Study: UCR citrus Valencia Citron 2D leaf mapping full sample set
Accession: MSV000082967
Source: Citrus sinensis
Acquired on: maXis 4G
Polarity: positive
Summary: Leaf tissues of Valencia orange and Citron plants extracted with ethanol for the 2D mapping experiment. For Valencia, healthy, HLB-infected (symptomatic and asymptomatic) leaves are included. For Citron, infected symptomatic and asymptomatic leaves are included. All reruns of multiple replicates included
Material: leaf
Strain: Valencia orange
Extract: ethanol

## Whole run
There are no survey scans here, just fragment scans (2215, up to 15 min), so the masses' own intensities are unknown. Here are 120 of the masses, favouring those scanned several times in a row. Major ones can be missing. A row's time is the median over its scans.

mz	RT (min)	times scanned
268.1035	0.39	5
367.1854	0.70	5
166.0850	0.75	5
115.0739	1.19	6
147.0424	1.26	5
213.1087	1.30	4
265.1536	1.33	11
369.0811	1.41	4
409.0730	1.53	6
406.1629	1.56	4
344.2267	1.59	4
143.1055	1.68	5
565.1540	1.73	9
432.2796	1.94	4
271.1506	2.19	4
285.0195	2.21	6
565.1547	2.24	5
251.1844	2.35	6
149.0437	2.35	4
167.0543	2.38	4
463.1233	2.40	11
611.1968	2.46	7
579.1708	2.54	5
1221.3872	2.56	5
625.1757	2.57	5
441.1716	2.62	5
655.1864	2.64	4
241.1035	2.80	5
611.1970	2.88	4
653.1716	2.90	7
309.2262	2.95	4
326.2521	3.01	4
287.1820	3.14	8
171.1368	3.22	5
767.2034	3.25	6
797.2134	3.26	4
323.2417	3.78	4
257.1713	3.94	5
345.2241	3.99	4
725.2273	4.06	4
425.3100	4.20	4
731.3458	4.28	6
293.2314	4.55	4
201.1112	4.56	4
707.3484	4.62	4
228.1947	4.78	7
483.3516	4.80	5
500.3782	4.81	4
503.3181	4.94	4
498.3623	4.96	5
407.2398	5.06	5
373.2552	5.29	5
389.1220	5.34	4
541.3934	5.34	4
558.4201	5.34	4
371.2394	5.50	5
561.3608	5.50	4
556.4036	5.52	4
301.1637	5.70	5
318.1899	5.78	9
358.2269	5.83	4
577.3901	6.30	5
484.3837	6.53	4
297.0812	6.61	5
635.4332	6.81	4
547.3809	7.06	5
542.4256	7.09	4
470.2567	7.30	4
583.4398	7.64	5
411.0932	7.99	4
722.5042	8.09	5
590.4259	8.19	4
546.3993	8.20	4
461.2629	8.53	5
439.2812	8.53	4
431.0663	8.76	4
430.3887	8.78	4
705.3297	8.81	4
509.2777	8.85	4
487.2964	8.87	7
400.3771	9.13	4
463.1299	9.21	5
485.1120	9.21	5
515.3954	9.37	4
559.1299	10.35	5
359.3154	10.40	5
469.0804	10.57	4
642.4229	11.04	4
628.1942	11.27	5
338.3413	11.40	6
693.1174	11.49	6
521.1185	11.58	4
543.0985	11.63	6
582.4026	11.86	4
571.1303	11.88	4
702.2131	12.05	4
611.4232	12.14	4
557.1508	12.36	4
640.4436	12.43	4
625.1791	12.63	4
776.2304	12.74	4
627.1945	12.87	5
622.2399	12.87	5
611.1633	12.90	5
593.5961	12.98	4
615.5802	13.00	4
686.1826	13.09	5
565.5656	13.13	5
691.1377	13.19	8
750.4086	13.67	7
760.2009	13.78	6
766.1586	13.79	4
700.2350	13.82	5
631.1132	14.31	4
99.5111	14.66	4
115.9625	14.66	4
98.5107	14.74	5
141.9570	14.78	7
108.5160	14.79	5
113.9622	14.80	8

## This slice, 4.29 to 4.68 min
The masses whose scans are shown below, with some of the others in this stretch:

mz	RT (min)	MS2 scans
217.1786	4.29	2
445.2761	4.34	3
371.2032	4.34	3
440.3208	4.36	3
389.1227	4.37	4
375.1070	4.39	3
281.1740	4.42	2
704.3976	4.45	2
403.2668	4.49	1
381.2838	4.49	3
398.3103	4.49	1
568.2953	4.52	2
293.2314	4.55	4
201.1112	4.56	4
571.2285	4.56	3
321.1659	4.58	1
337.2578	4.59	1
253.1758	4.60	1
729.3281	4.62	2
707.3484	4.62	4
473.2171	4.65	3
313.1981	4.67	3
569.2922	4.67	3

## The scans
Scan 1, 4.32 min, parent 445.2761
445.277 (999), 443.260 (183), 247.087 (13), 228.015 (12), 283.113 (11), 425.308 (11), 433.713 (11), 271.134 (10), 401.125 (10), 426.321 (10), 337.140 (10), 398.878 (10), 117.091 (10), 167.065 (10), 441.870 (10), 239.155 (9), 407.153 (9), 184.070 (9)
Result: Tentative composition C21H42NaO8+. This ion alone may not settle the call.

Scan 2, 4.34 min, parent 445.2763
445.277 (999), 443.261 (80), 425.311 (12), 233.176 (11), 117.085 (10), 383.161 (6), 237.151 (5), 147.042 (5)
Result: Tentative composition C21H42NaO8+. This ion alone may not settle the call.

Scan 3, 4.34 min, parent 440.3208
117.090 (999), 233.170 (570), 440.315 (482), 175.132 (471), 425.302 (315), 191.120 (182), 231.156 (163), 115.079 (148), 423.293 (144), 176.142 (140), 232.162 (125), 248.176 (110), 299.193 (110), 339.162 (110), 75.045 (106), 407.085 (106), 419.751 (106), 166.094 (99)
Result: Losses from the precursor: NH3 to 423.293. Low-mass fragments fit 75.045 C3H7O2+. No formula scored well. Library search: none.

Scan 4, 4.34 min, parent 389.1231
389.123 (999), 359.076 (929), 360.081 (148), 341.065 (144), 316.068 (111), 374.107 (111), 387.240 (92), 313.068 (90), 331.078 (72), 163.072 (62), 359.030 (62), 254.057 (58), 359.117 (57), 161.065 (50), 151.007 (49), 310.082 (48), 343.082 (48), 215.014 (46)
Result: Ion C20H21O8+, likely [M+H]+ of C20H20O8; structure open. Likely class: Flavonoids.
Fragment ions:
- m/z 313.068 C17H13O6+ (loss of C3H8O2)
- m/z 331.078 C17H15O7+ (loss of C3H6O)
- m/z 341.065 C18H13O7+
- m/z 343.082 C18H15O7+ (loss of C2H6O)
- m/z 359.076 C18H15O8+ (loss of C2H6)
- m/z 389.123 C20H21O8+ (precursor)
Candidates for C20H20O8 [M+H]+, with the chance of each:
- UNII-8YB4C23QVN, COc1ccc(-c2cc(=O)c3c(OC)c(OC)c(O)c(OC)c3o2)cc1OC: 15%
- 5-Demethylnobiletin, COc1ccc(-c2cc(=O)c3c(O)c(OC)c(OC)c(OC)c3o2)cc1OC: 4%
- not listed: 81%

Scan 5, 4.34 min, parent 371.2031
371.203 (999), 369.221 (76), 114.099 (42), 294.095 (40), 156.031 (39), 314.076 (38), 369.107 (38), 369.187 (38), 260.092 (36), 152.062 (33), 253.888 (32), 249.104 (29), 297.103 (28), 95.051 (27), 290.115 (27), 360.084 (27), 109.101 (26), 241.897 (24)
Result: Low-mass fragments fit 109.101 C8H13+. No formula scored well. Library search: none.

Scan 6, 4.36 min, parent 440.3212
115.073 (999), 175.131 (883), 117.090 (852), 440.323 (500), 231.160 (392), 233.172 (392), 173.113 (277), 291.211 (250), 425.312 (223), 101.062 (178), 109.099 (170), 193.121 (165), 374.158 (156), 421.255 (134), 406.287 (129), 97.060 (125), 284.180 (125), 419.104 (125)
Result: Tentative composition C21H46NO8+. This ion alone may not settle the call.

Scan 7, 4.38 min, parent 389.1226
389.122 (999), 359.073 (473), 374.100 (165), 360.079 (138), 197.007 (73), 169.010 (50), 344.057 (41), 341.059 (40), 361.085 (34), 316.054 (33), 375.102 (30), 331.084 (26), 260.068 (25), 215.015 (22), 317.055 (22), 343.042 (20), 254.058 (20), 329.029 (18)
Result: Ion C20H21O8+, likely [M+H]+ of C20H20O8; structure open. A better scan would help confirm this.
Fragment ions:
- m/z 197.007 C8H5O6+
- m/z 359.073 C18H15O8+ (loss of C2H6)
- m/z 389.122 C20H21O8+ (precursor)
Candidates for C20H20O8 [M+H]+, with the chance of each:
- UNII-8YB4C23QVN, COc1ccc(-c2cc(=O)c3c(OC)c(OC)c(O)c(OC)c3o2)cc1OC: 12%
- 5-Demethylnobiletin, COc1ccc(-c2cc(=O)c3c(O)c(OC)c(OC)c(OC)c3o2)cc1OC: 4%
- not listed: 84%

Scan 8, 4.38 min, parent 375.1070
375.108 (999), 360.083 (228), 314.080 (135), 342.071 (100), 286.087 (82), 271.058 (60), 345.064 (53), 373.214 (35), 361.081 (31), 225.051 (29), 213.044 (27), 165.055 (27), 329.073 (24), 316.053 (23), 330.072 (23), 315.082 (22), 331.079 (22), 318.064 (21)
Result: Ion C19H19O8+, likely [M+H]+ of C19H18O8; structure open. Likely class: Flavonoids.
Fragment ions:
- m/z 165.055 C9H9O3+
- m/z 271.058 C15H11O5+
- m/z 331.079 C17H15O7+ (loss of C2H4O)
- m/z 375.108 C19H19O8+ (precursor)
Candidates for C19H18O8 [M+H]+, with the chance of each:
- Hymenoxin, COc1ccc(-c2cc(=O)c3c(O)c(OC)c(O)c(OC)c3o2)cc1OC: 23%
- 8-Methoxycirsilineol, COc1cc(-c2cc(=O)c3c(O)c(OC)c(OC)c(OC)c3o2)ccc1O: 5%
- COc1cc(OC)c2c(=O)c(O)c(-c3ccc(OC)c(OC)c3O)oc2c1: 4%
- not listed: 68%

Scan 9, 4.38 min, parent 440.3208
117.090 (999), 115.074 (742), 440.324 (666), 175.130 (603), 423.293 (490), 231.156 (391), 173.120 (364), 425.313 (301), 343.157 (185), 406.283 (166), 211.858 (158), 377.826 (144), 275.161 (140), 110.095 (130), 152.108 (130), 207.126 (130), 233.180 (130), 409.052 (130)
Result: Tentative composition C21H46NO8+. This ion alone may not settle the call.
Fragment ions:
- m/z 115.074 C6H11O2+
- m/z 117.090 C6H13O2+
- m/z 152.108 C9H14NO+
- m/z 423.293 C21H43O8+ (loss of NH3)
- m/z 440.324 C21H46NO8+ (precursor)

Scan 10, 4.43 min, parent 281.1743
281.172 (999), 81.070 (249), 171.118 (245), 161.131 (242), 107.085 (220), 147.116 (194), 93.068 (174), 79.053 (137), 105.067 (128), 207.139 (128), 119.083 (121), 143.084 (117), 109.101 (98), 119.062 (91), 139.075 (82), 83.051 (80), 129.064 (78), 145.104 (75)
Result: Ion formula C16H25O4+; adduct and structure open.

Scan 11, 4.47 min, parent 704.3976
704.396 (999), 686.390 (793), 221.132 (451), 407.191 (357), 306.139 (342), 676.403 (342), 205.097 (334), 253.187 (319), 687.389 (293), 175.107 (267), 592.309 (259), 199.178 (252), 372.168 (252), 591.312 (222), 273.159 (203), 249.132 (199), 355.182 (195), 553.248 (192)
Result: Ion C34H54N7O9+, likely [M+H]+ of C34H53N7O9; structure open. A better scan would help confirm this.
Fragment ions:
- m/z 175.107 C7H15N2O3+
- m/z 205.097 C11H13N2O2+
- m/z 221.132 C17H17+
- m/z 253.187 C9H25N4O4+
- m/z 273.159 C16H21N2O2+
- m/z 306.139 C10H20N5O6+
- m/z 407.191 C19H27N4O6+
- m/z 676.403 C33H54N7O8+ (loss of CO)
- m/z 686.390 C34H52N7O8+ (loss of H2O)
- m/z 704.396 C34H54N7O9+ (precursor)

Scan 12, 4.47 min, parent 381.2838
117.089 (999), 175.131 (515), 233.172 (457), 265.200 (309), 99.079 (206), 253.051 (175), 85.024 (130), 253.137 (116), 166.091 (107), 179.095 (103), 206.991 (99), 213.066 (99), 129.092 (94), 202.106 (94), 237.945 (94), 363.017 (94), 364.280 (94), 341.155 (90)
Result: Tentative composition C19H41O7+. A better scan would help confirm this.

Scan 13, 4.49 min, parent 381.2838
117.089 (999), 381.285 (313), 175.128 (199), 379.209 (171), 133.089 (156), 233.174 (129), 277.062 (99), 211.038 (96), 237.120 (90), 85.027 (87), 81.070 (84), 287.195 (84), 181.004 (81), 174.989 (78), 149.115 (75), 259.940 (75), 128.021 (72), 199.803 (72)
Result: Tentative composition C19H41O7+. A better scan would help confirm this. Some main peaks are unassigned, so the spectrum may be mixed.

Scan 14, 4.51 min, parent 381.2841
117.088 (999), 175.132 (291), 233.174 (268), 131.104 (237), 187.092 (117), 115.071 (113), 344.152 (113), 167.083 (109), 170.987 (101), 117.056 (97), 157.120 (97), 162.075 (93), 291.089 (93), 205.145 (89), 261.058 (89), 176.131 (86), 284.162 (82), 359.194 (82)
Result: Tentative composition C19H41O7+. A better scan would help confirm this. Some main peaks are unassigned, so the spectrum may be mixed.

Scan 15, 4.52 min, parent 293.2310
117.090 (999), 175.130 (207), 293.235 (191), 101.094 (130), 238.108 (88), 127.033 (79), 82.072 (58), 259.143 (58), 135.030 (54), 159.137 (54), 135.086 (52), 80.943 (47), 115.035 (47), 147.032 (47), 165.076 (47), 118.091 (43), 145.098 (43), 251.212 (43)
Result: Tentative composition C15H33O5+. A better scan would help confirm this.
Fragment ions:
- m/z 101.094 C6H13O+
- m/z 117.090 C6H13O2+
- m/z 159.137 C9H19O2+
- m/z 165.076 C6H13O5+

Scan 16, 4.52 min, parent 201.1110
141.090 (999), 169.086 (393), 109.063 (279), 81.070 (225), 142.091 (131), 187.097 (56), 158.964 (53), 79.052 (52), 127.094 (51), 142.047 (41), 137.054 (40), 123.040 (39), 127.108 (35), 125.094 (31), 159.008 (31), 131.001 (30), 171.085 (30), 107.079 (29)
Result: Ion formula C10H17O4+; adduct and structure open. A better scan would help confirm this.
Fragment ions:
- m/z 81.070 C6H9+
- m/z 141.090 C8H13O2+ (loss of C2H4O2)
- m/z 169.086 C9H13O3+ (loss of CH4O)
- m/z 187.097 C9H15O4+ (loss of CH2)
Candidates for C10H16O4 [M+H]+, with the chance of each:
- dimethyl cyclohexanedicarboxylate, COC(=O)C1CCC(C(=O)OC)CC1: 20%
- dimethyl 2-methyl-5-methylidenehexanedioate, C=C(CCC(C)C(=O)OC)C(=O)OC: 5%
- not listed: 75%

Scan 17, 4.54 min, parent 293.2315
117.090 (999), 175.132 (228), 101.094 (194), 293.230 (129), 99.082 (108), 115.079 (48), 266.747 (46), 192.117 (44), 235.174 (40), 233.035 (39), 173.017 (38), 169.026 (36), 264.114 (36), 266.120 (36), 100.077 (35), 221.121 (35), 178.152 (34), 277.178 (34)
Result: Tentative composition C15H33O5+. A better scan would help confirm this.
Fragment ions:
- m/z 117.090 C6H13O2+
- m/z 175.132 C9H19O3+
- m/z 293.230 C15H33O5+ (precursor)

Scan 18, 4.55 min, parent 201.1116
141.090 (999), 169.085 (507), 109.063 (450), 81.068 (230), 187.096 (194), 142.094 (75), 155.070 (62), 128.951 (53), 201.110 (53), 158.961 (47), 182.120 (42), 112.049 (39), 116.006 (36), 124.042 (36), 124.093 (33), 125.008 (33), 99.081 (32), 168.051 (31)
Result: Ion C10H17O4+, likely [M+H]+ of C10H16O4; structure open.
Fragment ions:
- m/z 109.063 C7H9O+ (loss of C3H8O3)
- m/z 141.090 C8H13O2+ (loss of C2H4O2)
- m/z 155.070 C8H11O3+ (loss of C2H6O)
- m/z 169.085 C9H13O3+ (loss of CH4O)
- m/z 187.096 C9H15O4+ (loss of CH2)
- m/z 201.110 C10H17O4+ (precursor)
Candidates for C10H16O4 [M+H]+, with the chance of each:
- dimethyl cyclohexanedicarboxylate, COC(=O)C1CCC(C(=O)OC)CC1: 21%
- dimethyl cyclohexane-1,1-dicarboxylate, COC(=O)C1(C(=O)OC)CCCCC1: 8%
- dimethyl (1R,2R)-cyclohexane-1,2-dicarboxylate, COC(=O)C1CCCCC1C(=O)OC: 4%
- dimethyl 3-methylcyclopentane-1,1-dicarboxylate, COC(=O)C1(C(=O)OC)CCC(C)C1: 4%
- not listed: 63%

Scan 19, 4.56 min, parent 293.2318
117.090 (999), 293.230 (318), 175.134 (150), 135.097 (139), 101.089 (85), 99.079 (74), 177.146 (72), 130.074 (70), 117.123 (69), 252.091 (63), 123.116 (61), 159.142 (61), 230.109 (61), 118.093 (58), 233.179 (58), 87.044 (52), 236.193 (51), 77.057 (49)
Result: Ion C15H33O5+, likely [M+H]+ of C15H32O5; structure open. Likely class: Organooxygen compounds. A better scan would help confirm this.
Fragment ions:
- m/z 87.044 C4H7O2+
- m/z 117.090 C6H13O2+
- m/z 123.116 C9H15+
- m/z 293.230 C15H33O5+ (precursor)
Candidates for C15H32O5 [M+H]+, with the chance of each:
- CC(O)COC(C)COC(C)COC(C)COC(C)C: 13%
- CC(C)OC(C)COC(C)COC(C)COC(C)CO: 3%
- not listed: 84%

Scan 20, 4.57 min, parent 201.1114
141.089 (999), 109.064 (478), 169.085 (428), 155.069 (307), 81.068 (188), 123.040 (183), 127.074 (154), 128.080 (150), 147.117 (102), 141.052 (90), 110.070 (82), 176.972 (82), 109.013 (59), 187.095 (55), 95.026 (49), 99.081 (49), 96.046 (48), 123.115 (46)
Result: Ion formula C10H17O4+; adduct and structure open. A better scan would help confirm this. Some main peaks are unassigned, so the spectrum may be mixed.

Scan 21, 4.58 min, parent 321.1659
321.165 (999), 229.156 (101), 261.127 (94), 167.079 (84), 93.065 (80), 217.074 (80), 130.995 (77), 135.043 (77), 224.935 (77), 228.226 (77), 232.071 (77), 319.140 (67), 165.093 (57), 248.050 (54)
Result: Tentative composition C16H26NaO5+. This ion alone may not settle the call.

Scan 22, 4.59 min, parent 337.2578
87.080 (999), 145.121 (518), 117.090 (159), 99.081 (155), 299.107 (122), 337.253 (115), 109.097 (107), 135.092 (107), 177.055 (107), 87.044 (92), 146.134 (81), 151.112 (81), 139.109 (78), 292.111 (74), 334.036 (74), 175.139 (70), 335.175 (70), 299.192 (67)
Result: Ion C17H37O6+, likely [M+H]+ of C17H36O6; structure open.
Fragment ions:
- m/z 87.044 C4H7O2+
- m/z 87.080 C5H11O+
- m/z 99.081 C6H11O+
- m/z 117.090 C6H13O2+
- m/z 145.121 C8H17O2+
- m/z 151.112 C10H15O+
Candidates for C17H36O6 [M+H]+, with the chance of each:
- CCOC(C)COC(C)COC(C)COC(C)COC(C)CO: 34%
- CCOCC(C)OCC(C)OCC(C)OCC(C)OCC(C)O: 15%
- CC(O)COC(C)COC(C)(C)OC(C)C(C)(C)OCC(C)O: 5%
- not listed: 46%

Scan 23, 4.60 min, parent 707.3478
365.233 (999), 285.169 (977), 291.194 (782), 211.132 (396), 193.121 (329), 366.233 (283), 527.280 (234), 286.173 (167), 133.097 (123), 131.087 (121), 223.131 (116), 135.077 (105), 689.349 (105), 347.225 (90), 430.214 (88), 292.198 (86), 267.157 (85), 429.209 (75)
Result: Tentative composition C33H55O16+.
Fragment ions:
- m/z 193.121 C12H17O2+
- m/z 211.132 C12H19O3+
- m/z 223.131 C13H19O3+
- m/z 267.157 C15H23O4+
- m/z 285.169 C15H25O5+
- m/z 291.194 C18H27O3+
- m/z 365.233 C21H33O5+
- m/z 429.209 C21H33O9+
- m/z 527.280 C27H43O10+

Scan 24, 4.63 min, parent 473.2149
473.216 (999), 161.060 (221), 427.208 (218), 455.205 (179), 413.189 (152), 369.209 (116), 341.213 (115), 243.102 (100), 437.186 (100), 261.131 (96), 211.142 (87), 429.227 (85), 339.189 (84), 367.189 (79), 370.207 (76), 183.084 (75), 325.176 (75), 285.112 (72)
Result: Tentative composition C26H33O8+. A better scan would help confirm this.

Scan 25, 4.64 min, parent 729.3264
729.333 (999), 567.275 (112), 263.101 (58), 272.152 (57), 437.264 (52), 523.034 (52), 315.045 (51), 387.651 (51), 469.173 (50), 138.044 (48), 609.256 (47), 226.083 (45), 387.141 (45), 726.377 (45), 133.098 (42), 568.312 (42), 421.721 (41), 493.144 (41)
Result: Tentative composition C33H54NaO16+. This ion alone may not settle the call.
Fragment ions:
- m/z 437.264 C26H38NaO4+
- m/z 567.275 C27H44NaO11+
- m/z 609.256 C30H41O13+
- m/z 729.333 C33H54NaO16+ (precursor)

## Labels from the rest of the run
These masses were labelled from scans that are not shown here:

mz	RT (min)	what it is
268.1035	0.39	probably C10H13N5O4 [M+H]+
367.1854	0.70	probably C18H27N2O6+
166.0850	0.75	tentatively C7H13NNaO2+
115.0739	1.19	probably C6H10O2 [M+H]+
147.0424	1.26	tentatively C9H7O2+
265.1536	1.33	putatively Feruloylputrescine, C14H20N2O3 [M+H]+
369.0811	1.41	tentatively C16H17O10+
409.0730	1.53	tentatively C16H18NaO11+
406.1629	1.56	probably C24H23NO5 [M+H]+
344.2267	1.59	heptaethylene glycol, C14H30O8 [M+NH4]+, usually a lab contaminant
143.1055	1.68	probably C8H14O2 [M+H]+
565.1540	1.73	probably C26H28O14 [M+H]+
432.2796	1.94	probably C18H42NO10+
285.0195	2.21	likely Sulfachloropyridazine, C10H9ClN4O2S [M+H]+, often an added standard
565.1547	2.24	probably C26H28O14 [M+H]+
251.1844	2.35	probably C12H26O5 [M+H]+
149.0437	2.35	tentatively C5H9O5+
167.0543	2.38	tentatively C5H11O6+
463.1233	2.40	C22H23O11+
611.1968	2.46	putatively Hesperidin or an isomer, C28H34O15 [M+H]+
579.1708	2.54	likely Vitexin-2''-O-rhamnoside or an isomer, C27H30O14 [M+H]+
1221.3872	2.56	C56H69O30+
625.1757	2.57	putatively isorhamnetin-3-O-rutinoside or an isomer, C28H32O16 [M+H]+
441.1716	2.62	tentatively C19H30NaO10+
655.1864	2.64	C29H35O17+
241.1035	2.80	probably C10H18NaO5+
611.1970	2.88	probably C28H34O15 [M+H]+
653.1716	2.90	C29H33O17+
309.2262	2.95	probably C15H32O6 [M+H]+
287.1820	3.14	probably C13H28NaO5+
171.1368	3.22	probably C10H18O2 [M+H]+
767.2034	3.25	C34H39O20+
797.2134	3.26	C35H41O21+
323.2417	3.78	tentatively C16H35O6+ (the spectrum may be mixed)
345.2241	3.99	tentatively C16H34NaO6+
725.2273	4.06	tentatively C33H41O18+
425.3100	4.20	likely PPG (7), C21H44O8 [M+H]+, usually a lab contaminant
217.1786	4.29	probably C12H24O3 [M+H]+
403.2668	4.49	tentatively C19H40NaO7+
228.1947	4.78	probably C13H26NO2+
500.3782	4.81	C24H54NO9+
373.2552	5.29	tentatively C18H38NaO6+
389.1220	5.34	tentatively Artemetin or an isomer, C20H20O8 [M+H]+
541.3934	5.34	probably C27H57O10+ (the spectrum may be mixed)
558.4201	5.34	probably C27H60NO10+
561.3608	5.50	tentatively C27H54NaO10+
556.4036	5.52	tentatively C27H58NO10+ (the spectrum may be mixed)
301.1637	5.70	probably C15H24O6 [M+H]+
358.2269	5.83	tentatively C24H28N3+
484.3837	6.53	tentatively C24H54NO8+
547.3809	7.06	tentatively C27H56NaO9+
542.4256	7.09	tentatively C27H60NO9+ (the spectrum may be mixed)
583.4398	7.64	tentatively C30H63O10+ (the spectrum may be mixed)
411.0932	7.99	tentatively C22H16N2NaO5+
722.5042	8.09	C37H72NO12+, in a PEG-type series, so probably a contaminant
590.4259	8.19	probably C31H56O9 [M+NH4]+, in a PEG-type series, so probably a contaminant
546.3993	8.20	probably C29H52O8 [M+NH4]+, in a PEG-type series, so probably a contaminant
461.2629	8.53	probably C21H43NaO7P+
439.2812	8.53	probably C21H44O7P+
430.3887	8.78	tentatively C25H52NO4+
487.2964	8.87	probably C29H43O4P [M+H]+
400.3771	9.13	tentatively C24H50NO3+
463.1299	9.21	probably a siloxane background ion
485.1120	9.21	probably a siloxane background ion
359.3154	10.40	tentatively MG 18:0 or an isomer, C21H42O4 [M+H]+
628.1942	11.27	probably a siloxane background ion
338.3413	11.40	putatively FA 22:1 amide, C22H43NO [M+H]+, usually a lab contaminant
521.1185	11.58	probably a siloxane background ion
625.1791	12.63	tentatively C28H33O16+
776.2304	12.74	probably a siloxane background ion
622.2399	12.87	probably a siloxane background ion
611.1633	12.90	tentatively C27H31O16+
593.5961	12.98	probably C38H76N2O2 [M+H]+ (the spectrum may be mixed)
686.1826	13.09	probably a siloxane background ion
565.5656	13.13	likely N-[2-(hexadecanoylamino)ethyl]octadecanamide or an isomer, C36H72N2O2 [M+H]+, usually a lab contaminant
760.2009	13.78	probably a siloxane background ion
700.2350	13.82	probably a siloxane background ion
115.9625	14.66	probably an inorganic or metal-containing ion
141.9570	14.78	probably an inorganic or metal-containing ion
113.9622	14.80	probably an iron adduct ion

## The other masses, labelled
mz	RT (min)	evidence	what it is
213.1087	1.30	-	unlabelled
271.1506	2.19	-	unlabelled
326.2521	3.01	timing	probably [M+NH4]+ of the molecule that gives 309.2262 (C15H32O6)
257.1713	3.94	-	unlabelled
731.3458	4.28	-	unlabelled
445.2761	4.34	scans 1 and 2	tentatively C21H42NaO8+
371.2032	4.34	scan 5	unlabelled
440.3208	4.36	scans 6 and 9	tentatively C21H46NO8+
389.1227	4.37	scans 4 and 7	probably C20H20O8 [M+H]+
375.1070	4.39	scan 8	probably C19H18O8 [M+H]+
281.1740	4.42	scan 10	probably C16H25O4+
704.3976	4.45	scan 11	probably C34H53N7O9 [M+H]+
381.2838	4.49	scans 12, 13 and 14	tentatively C19H41O7+
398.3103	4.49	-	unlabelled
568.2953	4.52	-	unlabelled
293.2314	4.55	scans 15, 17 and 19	probably C15H32O5 [M+H]+
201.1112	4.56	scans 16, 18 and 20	probably C10H16O4 [M+H]+
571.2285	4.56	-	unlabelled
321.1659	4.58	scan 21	tentatively C16H26NaO5+
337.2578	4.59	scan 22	probably C17H36O6 [M+H]+
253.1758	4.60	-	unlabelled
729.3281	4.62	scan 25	tentatively C33H54NaO16+
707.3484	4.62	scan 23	tentatively C33H55O16+
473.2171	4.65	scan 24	tentatively C26H33O8+
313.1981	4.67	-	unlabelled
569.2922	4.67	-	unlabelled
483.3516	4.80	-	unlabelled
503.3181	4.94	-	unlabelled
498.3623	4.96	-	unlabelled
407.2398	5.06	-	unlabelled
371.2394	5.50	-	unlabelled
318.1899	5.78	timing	probably [M+NH4]+ of the molecule that gives 301.1637 (C15H24O6)
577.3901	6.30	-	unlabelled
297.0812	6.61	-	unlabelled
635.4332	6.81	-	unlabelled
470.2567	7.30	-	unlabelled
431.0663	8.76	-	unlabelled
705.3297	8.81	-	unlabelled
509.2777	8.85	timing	probably [M+Na]+ of the molecule that gives 487.2964 (C29H43O4P)
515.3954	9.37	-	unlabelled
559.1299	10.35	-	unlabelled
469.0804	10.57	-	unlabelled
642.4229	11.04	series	likely an ethoxylated polymer, one of a series with steps of C2H4O
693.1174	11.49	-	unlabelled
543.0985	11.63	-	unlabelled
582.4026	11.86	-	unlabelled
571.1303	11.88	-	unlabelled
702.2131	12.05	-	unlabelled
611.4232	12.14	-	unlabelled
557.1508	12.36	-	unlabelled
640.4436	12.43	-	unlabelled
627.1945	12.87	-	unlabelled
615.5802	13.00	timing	probably [M+Na]+ of the molecule that gives 593.5961 (C38H76N2O2)
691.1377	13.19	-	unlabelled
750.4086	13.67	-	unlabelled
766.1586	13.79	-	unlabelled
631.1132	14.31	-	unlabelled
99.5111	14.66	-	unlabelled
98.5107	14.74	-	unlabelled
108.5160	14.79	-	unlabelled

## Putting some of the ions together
- At 2.95 min, 2 masses probably come from one molecule, C15H32O6: 309.2262 [M+H]+ and 326.2521 [M+NH4]+.
- At 5.70 min, 2 masses probably come from one molecule, C15H24O6: 301.1637 [M+H]+ and 318.1899 [M+NH4]+.
- At 8.87 min, 2 masses probably come from one molecule, C29H43O4P: 487.2964 [M+H]+ and 509.2777 [M+Na]+.
- At 12.98 min, 2 masses probably come from one molecule, C38H76N2O2: 593.5961 [M+H]+ and 615.5802 [M+Na]+.